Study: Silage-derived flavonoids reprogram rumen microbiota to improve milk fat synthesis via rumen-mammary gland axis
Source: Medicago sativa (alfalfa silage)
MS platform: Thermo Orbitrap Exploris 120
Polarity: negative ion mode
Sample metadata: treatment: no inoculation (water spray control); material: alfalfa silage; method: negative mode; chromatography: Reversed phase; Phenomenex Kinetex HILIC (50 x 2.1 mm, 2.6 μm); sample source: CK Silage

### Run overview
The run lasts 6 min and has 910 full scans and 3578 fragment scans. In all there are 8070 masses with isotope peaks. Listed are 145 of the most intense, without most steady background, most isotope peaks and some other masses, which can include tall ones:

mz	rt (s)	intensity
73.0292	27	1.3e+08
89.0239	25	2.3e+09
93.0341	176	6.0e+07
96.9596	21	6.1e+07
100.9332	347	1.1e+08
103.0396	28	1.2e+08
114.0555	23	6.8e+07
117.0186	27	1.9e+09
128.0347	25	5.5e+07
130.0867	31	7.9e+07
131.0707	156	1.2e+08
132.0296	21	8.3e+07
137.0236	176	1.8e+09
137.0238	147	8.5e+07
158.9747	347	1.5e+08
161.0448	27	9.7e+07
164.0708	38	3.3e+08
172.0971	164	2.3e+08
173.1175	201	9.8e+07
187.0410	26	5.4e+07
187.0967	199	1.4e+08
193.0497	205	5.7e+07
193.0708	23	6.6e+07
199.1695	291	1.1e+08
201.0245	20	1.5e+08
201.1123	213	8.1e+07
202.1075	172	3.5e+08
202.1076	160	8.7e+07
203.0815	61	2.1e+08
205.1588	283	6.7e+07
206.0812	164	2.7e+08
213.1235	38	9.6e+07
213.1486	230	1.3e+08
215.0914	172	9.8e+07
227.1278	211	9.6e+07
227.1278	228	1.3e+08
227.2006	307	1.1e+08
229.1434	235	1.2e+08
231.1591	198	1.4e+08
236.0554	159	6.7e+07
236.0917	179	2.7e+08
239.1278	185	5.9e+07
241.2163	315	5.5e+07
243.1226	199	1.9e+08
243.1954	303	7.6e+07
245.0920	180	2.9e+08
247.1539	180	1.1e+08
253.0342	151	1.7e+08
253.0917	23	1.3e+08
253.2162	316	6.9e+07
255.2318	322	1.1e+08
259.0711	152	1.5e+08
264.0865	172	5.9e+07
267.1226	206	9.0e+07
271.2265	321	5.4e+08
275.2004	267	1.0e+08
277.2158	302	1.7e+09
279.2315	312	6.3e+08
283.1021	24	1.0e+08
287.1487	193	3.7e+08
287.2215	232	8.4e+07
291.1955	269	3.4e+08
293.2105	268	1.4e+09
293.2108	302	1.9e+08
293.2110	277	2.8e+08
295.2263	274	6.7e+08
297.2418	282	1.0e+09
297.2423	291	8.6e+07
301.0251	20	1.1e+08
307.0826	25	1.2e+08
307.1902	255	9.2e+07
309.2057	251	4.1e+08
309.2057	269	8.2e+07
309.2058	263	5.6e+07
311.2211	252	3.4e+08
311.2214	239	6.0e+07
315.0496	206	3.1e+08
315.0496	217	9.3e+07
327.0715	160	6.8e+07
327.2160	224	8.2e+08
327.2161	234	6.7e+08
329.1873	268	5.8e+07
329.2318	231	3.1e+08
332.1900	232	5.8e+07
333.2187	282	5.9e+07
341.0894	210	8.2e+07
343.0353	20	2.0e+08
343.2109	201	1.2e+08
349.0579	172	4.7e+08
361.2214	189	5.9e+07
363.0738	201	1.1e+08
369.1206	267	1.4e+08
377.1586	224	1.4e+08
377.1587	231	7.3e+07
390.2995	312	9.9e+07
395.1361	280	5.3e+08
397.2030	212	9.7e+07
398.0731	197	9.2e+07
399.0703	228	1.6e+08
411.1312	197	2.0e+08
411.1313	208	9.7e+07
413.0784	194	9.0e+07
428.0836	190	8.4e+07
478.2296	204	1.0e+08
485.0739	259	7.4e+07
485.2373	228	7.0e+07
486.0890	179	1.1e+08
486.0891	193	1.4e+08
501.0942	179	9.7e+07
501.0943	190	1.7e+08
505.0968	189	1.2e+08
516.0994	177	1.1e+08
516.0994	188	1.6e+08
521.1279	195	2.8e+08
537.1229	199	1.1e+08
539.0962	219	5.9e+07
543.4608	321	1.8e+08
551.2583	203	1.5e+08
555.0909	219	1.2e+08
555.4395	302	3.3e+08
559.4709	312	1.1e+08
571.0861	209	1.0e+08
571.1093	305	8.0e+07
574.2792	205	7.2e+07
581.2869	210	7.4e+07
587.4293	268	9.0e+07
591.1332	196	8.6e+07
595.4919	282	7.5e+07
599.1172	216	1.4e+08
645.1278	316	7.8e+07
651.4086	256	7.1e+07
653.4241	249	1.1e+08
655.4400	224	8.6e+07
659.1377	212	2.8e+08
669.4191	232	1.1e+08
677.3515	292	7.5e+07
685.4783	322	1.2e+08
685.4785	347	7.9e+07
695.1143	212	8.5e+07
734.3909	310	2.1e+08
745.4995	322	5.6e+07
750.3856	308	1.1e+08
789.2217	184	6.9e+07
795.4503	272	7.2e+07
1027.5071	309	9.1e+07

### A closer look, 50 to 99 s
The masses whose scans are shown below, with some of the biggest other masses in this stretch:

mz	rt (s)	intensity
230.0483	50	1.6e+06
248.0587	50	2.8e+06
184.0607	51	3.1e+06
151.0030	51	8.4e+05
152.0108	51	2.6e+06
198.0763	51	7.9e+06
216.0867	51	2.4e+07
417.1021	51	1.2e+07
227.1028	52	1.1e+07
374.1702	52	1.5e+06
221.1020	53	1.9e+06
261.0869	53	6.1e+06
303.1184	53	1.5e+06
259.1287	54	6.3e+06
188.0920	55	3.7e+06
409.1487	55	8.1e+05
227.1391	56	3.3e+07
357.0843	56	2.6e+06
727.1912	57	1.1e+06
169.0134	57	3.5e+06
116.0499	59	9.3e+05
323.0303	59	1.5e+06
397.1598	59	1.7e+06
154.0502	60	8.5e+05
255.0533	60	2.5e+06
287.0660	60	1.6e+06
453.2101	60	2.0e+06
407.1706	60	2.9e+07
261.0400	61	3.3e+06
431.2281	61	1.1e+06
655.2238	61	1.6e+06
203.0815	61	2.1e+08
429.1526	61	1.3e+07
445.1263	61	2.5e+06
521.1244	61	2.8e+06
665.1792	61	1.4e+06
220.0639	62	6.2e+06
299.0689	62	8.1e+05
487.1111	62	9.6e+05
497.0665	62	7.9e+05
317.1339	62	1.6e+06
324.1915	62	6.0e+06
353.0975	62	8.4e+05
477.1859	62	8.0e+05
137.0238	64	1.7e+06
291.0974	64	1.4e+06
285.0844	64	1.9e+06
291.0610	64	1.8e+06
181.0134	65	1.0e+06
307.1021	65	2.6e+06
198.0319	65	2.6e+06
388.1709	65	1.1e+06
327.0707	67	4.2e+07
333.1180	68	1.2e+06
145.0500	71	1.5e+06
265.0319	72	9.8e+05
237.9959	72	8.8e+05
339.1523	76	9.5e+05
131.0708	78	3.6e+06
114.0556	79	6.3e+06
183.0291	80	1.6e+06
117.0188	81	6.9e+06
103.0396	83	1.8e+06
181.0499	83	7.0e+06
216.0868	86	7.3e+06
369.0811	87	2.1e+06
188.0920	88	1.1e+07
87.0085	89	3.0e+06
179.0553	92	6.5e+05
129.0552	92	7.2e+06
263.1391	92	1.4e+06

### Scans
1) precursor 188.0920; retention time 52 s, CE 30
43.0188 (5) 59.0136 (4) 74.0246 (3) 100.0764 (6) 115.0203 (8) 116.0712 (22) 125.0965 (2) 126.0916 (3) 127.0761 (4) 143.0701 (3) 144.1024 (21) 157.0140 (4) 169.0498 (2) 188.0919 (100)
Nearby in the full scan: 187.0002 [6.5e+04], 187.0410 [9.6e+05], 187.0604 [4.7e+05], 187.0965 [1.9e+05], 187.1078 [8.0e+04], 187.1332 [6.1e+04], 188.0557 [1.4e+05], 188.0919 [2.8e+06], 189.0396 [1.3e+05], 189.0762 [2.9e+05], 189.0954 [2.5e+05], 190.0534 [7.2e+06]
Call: Ion formula C8H14NO4-; adduct and structure open. Likely class: Carboxylic acids and derivatives.

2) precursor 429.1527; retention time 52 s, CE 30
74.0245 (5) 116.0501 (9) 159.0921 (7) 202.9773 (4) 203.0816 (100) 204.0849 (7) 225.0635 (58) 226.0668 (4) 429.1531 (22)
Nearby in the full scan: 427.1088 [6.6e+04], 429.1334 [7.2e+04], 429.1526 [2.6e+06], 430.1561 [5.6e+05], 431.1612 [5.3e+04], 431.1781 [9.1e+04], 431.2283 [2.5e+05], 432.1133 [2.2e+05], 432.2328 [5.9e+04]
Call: Putatively Tryptophan (C11H12N2O2, [2M+Na-2H]-): [nH]1cc(CC(N)C(=O)O)c2ccccc12

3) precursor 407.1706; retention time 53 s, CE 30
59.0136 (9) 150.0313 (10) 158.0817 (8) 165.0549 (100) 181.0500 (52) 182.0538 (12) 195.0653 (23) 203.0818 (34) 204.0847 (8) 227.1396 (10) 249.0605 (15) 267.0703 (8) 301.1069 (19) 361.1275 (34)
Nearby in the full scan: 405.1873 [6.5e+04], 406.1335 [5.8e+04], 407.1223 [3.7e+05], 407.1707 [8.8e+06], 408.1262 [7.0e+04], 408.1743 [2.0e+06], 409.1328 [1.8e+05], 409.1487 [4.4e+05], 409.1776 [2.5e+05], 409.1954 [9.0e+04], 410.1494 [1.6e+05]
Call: Comes out with scan 2, and together they fit one molecule, C11H12N2O2, as [2M+Na-2H]- there and [2M-H]- here. The ion is then C22H23N4O4-.

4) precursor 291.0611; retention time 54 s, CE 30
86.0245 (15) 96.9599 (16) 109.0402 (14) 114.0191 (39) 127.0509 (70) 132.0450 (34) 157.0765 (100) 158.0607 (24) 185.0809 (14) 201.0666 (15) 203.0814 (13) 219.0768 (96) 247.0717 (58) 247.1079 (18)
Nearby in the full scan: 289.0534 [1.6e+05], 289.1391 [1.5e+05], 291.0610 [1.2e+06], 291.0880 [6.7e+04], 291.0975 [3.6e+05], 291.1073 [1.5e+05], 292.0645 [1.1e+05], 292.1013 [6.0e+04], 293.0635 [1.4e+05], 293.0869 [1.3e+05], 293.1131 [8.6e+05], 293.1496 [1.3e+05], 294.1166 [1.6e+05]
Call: C13H11N2O6-; most likely C13H12N2O6 as [M-H]-. No structure assigned.

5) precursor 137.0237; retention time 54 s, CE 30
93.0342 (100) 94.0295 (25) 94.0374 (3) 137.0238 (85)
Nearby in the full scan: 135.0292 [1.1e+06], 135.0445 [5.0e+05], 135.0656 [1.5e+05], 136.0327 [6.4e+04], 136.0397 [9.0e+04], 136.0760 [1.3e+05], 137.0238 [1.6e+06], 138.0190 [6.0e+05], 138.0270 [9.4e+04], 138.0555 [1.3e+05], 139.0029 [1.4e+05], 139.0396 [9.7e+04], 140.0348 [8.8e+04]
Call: Ion formula C7H5O3-; adduct and structure open. Possibly formed in the source.

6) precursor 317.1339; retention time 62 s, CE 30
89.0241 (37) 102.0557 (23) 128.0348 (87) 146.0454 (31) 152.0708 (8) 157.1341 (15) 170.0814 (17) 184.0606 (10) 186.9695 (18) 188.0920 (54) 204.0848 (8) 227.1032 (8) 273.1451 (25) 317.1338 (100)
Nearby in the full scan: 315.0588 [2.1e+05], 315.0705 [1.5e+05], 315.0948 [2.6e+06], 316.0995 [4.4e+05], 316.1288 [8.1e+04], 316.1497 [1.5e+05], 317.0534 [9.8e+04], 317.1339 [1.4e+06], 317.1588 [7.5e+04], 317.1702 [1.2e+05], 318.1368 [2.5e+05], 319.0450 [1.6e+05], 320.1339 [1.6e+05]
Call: C13H21N2O7-; most likely C13H22N2O7 as [M-H]-. No structure assigned.
Candidates for C13H22N2O7 [M-H]-, with the chance of each: CC(O)C(=O)NC(C(=O)NC(CCC(=O)O)C(=O)O)C(C)C (in silico): 0.18 | not listed: 0.82

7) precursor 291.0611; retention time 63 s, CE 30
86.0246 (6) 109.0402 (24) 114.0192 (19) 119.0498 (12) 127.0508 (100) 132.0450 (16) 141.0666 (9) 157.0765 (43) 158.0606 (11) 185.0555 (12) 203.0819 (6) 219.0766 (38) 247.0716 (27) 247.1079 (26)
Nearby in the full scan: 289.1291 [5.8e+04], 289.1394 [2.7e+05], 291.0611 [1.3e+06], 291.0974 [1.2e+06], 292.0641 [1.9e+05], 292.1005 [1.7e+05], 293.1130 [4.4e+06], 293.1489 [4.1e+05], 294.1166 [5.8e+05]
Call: C13H11N2O6-; most likely C13H12N2O6 as [M-H]-. No structure assigned.

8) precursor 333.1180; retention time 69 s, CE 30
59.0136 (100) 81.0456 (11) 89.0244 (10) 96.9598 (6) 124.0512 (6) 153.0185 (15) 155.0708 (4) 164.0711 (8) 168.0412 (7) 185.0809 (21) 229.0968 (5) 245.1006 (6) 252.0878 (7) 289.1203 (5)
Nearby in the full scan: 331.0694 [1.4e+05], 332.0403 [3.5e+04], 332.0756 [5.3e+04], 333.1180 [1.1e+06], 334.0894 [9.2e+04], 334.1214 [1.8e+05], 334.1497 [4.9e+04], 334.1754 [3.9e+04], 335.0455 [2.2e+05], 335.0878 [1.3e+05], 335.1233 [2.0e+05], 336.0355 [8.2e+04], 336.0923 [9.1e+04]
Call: Low-mass fragments fit 89.0244 C3H5O3-, 59.0136 C2H3O2-. Formula candidates: C14H21O9-, score 0.61. The first would be C14H22O9 as [M-H]-. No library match.

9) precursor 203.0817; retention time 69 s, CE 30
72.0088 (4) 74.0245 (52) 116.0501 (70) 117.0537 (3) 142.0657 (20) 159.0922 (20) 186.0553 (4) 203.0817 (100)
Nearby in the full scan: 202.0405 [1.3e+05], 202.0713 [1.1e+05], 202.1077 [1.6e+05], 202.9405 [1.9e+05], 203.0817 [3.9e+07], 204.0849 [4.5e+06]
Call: This mass peaks at the same time as that of scan 2, and the two masses fit one molecule, C11H12N2O2, as [2M+Na-2H]- there and [M-H]- here. C11H12N2O2, seen as [M-H]-. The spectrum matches Tryptophan, NC(Cc1c[nH]c2ccccc12)C(=O)O (MSI level 2).

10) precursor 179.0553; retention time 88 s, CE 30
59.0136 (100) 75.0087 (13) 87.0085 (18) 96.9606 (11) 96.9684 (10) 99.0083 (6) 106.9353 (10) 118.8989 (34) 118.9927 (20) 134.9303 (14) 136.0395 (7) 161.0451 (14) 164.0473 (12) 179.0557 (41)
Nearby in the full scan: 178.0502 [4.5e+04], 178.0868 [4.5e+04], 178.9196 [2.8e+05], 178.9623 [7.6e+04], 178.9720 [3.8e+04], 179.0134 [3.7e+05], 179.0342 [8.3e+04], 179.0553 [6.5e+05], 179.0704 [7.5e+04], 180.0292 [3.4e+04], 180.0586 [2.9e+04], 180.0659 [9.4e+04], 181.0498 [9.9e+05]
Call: Ion formula C6H11O6-; adduct and structure open.

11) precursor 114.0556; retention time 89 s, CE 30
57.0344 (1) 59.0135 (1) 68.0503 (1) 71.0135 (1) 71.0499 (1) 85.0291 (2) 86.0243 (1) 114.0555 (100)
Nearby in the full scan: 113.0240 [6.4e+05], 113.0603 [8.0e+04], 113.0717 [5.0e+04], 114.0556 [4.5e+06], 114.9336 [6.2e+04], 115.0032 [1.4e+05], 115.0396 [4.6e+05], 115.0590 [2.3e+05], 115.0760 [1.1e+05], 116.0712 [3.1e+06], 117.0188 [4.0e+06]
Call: Ion formula C5H8NO2-; adduct and structure open. Likely class: Carboxylic acids and derivatives.

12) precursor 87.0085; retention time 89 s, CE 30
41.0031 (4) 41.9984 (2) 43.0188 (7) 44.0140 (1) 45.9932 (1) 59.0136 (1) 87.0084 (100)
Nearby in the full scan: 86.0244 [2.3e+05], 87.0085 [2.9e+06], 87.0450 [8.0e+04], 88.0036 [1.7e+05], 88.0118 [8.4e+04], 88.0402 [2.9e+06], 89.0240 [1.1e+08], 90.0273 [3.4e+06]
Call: Ion formula C3H3O3-; adduct and structure open. Possibly formed in the source.

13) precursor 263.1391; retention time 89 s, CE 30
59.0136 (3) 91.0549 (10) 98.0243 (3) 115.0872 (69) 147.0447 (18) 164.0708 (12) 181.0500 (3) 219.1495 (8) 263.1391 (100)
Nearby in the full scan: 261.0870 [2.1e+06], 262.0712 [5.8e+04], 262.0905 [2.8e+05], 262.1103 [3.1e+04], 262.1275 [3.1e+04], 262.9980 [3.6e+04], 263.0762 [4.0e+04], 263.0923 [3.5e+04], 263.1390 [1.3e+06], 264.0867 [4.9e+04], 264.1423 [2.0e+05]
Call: Neutral formula C14H20N2O3 ([M-H]-); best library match Valylphenylalanine, SMILES CC(C)C(N)C(=O)NC(Cc1ccccc1)C(=O)O. Compound class: Organic acids and derivatives > Carboxylic acids and derivatives.

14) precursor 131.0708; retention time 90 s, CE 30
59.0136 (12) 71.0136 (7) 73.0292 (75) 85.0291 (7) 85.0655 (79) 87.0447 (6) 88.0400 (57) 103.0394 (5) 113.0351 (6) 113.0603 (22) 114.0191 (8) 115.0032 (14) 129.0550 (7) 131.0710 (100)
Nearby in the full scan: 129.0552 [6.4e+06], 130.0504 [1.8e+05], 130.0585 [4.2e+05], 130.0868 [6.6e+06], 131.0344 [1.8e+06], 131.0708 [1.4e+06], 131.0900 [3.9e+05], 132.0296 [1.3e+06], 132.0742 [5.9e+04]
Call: Ion formula C6H11O3-; adduct and structure open.

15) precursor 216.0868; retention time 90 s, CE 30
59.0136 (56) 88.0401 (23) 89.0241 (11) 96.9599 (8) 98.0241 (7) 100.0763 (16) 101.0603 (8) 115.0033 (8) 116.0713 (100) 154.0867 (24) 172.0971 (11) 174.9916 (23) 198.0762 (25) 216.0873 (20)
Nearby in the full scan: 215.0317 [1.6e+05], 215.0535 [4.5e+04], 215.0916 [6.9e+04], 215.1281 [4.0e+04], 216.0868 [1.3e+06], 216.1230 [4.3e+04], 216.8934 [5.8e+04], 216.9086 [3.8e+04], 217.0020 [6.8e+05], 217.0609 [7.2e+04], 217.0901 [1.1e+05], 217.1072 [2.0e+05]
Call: C9H14NO5-; most likely C9H15NO5 as [M-H]-. No structure assigned. Likely class: Carboxylic acids and derivatives.
Candidates for C9H15NO5 [M-H]-, with the chance of each: 2-(3-carboxypropanoylamino)-3-methylbutanoic acid, CC(C)C(NC(=O)CCC(=O)O)C(=O)O: 0.49 | not listed: 0.51

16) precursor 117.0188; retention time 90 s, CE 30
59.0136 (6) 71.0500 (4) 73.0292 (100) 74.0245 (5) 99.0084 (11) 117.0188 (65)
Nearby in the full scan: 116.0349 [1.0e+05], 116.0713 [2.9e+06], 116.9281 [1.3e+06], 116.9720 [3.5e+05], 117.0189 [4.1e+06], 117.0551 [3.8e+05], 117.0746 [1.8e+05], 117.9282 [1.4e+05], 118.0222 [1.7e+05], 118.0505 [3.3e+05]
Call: Ion formula C4H5O4-; adduct and structure open.

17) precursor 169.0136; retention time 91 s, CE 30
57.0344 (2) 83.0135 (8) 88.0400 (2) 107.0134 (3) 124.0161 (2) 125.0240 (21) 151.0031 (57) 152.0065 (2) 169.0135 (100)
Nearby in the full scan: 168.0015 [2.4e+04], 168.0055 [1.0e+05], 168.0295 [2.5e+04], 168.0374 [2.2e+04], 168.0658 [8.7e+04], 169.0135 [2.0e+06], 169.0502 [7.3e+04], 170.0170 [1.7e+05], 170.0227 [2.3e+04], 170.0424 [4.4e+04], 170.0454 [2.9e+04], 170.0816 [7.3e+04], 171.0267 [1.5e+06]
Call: Ion formula C7H5O5-; adduct and structure open. Likely class: Benzene and substituted derivatives.

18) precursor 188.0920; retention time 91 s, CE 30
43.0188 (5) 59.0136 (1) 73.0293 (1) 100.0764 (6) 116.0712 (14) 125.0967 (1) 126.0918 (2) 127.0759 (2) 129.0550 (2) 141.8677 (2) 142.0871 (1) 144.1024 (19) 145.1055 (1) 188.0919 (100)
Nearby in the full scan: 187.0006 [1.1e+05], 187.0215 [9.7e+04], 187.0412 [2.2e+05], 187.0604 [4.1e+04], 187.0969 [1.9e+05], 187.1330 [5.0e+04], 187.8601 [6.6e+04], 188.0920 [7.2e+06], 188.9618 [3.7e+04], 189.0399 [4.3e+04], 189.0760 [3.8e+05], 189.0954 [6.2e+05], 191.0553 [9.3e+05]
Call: [M-H]- of C8H15NO4. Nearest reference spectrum N-Lactoyl-valine (N-Lac-Val), CC(O)C(O)=NC(C(=O)O)C(C)C; the fit is partial, so an isomer is as likely. Class: Carboxylic acids and derivatives.

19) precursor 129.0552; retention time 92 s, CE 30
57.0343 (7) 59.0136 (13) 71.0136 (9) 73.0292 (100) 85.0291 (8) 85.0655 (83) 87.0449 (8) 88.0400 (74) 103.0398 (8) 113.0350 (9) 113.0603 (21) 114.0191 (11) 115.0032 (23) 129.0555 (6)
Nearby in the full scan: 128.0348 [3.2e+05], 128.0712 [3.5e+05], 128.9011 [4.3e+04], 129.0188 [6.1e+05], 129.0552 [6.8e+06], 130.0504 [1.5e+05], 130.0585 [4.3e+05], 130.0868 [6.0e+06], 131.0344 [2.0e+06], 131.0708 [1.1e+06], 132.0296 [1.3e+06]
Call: Ion formula C6H9O3-; adduct and structure open.

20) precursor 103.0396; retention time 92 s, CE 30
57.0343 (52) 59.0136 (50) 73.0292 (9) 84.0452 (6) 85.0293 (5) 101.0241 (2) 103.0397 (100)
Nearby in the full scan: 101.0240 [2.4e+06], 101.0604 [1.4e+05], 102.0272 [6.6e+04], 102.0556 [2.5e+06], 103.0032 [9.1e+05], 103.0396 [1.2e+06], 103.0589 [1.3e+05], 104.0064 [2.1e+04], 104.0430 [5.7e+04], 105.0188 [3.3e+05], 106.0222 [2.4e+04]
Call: Ion formula C4H7O3-; adduct and structure open.

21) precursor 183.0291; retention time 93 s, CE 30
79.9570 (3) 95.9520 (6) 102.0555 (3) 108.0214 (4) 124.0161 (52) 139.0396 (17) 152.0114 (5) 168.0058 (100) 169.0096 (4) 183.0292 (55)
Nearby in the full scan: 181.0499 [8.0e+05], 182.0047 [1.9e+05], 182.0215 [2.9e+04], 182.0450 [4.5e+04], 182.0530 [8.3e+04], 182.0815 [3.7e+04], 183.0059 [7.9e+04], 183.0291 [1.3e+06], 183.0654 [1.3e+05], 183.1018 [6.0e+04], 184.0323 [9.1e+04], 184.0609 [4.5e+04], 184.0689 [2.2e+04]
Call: Ion formula C8H7O5-; adduct and structure open. Likely class: Benzene and substituted derivatives.

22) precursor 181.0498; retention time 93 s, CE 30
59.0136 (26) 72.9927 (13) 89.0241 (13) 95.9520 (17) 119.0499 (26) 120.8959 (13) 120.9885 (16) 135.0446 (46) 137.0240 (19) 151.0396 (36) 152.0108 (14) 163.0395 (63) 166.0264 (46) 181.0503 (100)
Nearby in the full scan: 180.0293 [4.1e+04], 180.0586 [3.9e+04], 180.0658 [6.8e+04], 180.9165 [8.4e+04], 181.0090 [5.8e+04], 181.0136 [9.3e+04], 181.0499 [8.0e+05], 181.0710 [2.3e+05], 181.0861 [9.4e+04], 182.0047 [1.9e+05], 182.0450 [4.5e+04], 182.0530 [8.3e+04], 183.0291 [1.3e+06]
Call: Ion formula C9H9O4-; adduct and structure open.

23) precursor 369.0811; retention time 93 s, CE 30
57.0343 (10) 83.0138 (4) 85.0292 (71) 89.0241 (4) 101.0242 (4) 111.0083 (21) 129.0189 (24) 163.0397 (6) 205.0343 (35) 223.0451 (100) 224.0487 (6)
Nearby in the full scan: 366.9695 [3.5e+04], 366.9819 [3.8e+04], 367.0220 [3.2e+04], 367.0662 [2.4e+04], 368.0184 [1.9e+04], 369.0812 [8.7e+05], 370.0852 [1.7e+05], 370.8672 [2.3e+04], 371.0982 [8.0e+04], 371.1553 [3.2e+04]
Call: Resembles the [M-H]- spectrum of Coumaroyl + C6H9O8 (O=C(C=Cc1ccc(O)cc1)OC(C(=O)O)C(O)C(O)C(O)C(=O)O, m/z 355.0671); the precursor differs by +CH2. Ion C16H17O10-, neutral C16H18O10. The link is tentative.

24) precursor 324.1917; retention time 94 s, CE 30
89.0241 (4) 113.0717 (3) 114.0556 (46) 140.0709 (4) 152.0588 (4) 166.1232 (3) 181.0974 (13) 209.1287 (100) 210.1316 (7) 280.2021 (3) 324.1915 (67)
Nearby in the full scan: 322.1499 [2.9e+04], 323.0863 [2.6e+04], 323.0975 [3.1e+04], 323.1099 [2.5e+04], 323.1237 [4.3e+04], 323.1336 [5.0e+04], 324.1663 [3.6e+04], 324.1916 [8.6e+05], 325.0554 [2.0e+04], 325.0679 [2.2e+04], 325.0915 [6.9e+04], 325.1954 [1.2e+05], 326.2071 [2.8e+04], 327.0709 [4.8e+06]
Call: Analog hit: Val-pro-pro | CC(C)C(N)C(=O)N1CCCC1C(=O)N1CCCC1C(=O)O | [M-H]- | delta +14.0157 | +CH2. Likely C16H27N3O4, observed as [M-H]-. Reads as one more CH2 (methylated form or homolog). The formula is firmer than the structure.

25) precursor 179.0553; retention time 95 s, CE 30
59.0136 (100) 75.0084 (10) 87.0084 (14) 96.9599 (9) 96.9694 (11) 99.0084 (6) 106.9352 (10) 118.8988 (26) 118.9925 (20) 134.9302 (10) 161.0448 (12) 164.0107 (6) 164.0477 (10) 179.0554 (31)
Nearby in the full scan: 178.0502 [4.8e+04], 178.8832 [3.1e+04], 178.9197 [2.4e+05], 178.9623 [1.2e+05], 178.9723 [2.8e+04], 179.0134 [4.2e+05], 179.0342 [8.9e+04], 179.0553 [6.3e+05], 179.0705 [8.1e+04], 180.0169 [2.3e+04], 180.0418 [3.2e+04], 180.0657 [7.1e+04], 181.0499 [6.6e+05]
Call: Ion formula C6H11O6-; adduct and structure open.

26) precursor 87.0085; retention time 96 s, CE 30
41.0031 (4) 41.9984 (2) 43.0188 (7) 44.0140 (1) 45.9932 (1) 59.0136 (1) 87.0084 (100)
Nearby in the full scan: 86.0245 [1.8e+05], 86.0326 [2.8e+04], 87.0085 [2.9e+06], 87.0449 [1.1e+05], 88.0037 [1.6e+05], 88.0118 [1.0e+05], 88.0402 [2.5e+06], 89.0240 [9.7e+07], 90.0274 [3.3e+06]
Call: Ion formula C3H3O3-; adduct and structure open.

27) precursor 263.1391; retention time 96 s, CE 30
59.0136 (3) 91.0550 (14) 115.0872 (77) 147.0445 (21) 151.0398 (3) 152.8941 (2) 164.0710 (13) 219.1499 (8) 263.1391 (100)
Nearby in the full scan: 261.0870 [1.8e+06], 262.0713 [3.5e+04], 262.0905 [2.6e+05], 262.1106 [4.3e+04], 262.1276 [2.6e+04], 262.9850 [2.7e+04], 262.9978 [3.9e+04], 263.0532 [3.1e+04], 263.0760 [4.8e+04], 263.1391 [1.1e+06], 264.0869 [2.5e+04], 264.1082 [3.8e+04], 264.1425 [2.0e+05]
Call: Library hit: Valylphenylalanine; C14H20N2O3; [M-H]-; CC(C)C(N)C(=O)NC(Cc1ccccc1)C(=O)O.

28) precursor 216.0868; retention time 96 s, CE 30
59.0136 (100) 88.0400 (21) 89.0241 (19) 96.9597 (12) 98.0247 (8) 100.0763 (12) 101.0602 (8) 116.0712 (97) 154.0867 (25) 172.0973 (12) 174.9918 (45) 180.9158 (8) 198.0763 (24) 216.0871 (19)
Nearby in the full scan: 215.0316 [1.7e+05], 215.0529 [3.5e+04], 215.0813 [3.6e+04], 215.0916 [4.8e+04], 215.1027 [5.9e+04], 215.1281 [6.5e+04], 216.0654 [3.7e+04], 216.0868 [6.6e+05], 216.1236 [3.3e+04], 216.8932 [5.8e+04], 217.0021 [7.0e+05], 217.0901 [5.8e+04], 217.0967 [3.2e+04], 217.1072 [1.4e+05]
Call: C9H14NO5-; most likely C9H15NO5 as [M-H]-. No structure assigned. Likely class: Carboxylic acids and derivatives.
Candidates for C9H15NO5 [M-H]-, with the chance of each: 2-(3-carboxypropanoylamino)-3-methylbutanoic acid, CC(C)C(NC(=O)CCC(=O)O)C(=O)O: 0.40 | N-(3-carboxypropanoyl)-norvaline, CCCC(NC(=O)CCC(=O)O)C(=O)O: 0.03 | not listed: 0.57

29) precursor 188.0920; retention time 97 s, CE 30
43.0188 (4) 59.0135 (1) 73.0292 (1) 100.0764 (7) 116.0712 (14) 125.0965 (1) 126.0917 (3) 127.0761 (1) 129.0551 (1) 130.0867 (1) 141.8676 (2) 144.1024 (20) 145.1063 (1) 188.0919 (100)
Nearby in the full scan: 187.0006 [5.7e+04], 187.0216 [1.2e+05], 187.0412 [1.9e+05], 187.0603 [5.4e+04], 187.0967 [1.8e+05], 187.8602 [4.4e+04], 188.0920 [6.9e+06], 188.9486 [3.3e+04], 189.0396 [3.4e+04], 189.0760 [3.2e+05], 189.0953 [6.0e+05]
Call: C8H15NO4, [M-H]-: N-Lactoyl-valine (N-Lac-Val) or an isomer (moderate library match). CC(O)C(O)=NC(C(=O)O)C(C)C. Class: Carboxylic acids and derivatives.

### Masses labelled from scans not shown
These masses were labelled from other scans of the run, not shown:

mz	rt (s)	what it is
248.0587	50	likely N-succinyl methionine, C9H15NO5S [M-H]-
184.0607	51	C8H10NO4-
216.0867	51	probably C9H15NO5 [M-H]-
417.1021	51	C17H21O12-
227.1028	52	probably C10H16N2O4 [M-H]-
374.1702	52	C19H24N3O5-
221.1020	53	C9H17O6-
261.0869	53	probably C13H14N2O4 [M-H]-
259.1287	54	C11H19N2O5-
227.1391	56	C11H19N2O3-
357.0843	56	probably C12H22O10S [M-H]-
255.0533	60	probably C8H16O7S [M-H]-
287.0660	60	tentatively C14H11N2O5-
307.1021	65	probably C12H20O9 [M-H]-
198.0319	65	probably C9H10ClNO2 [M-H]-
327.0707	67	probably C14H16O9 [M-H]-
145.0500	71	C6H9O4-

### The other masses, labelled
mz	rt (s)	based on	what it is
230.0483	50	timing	probably [M-H-H2O]- of the molecule that gives 248.0587 (likely N-succinyl methionine)
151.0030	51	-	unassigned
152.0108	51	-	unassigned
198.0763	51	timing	probably [M-H-H2O]- of the molecule that gives 216.0867 (C9H15NO5)
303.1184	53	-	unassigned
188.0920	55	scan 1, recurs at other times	C8H14NO4- (perhaps background, or a peak's tail)
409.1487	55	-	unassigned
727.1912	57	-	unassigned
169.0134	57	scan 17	C7H5O5-
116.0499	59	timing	probably an in-source fragment of the molecule that gives 203.0815 (putatively Tryptophan)
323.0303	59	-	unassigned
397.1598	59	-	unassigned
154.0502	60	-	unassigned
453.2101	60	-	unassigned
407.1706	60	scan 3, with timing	probably [2M-H]- of the molecule that gives 203.0815 (putatively Tryptophan)
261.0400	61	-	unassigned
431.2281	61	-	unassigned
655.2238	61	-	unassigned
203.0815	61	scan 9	putatively Tryptophan, C11H12N2O2 [M-H]-
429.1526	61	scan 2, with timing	probably [2M+Na-2H]- of the molecule that gives 203.0815 (putatively Tryptophan)
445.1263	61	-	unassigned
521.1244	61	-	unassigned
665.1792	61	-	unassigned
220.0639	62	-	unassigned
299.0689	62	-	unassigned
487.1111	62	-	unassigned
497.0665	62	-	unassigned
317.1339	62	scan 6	probably C13H22N2O7 [M-H]-
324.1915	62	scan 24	probably C16H27N3O4 [M-H]-
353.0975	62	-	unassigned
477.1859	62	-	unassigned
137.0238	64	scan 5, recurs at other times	C7H5O3- (perhaps background, or a peak's tail)
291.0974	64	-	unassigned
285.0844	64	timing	probably [M-H+CH3COONa]- of the molecule that gives 203.0815 (putatively Tryptophan)
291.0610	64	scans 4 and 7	probably C13H12N2O6 [M-H]-
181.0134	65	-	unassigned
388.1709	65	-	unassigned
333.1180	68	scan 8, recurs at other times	unassigned (perhaps background, or a peak's tail)
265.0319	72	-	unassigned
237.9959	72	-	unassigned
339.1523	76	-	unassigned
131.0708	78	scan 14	C6H11O3-
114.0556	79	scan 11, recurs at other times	C5H8NO2- (perhaps background, or a peak's tail)
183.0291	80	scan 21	C8H7O5-
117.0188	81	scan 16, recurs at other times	C4H5O4- (perhaps background, or a peak's tail)
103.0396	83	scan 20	C4H7O3-
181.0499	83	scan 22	C9H9O4-
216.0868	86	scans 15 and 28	probably C9H15NO5 [M-H]-
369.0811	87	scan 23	probably C16H18O10 [M-H]-
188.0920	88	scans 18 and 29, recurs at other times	tentatively N-Lactoyl-valine (N-Lac-Val) or an isomer, C8H15NO4 [M-H]- (perhaps background, or a peak's tail)
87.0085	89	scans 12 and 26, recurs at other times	C3H3O3- (perhaps background, or a peak's tail)
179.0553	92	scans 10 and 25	C6H11O6-
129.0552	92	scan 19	C6H9O3-
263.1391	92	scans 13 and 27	putatively Valylphenylalanine, C14H20N2O3 [M-H]-

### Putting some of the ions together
- At 50 s, 2 masses probably come from one molecule, likely N-succinyl methionine (C9H15NO5S): 248.0587 [M-H]- and 230.0483 [M-H-H2O]-.
- At 51 s, 2 masses probably come from one molecule, C9H15NO5: 216.0867 [M-H]- and 198.0763 [M-H-H2O]-.
- At 61 s, 5 masses probably come from one molecule, putatively Tryptophan (C11H12N2O2): 203.0815 [M-H]-, 285.0844 [M-H+CH3COONa]-, 407.1706 [2M-H]-, 429.1526 [2M+Na-2H]- and 116.0499 fragment.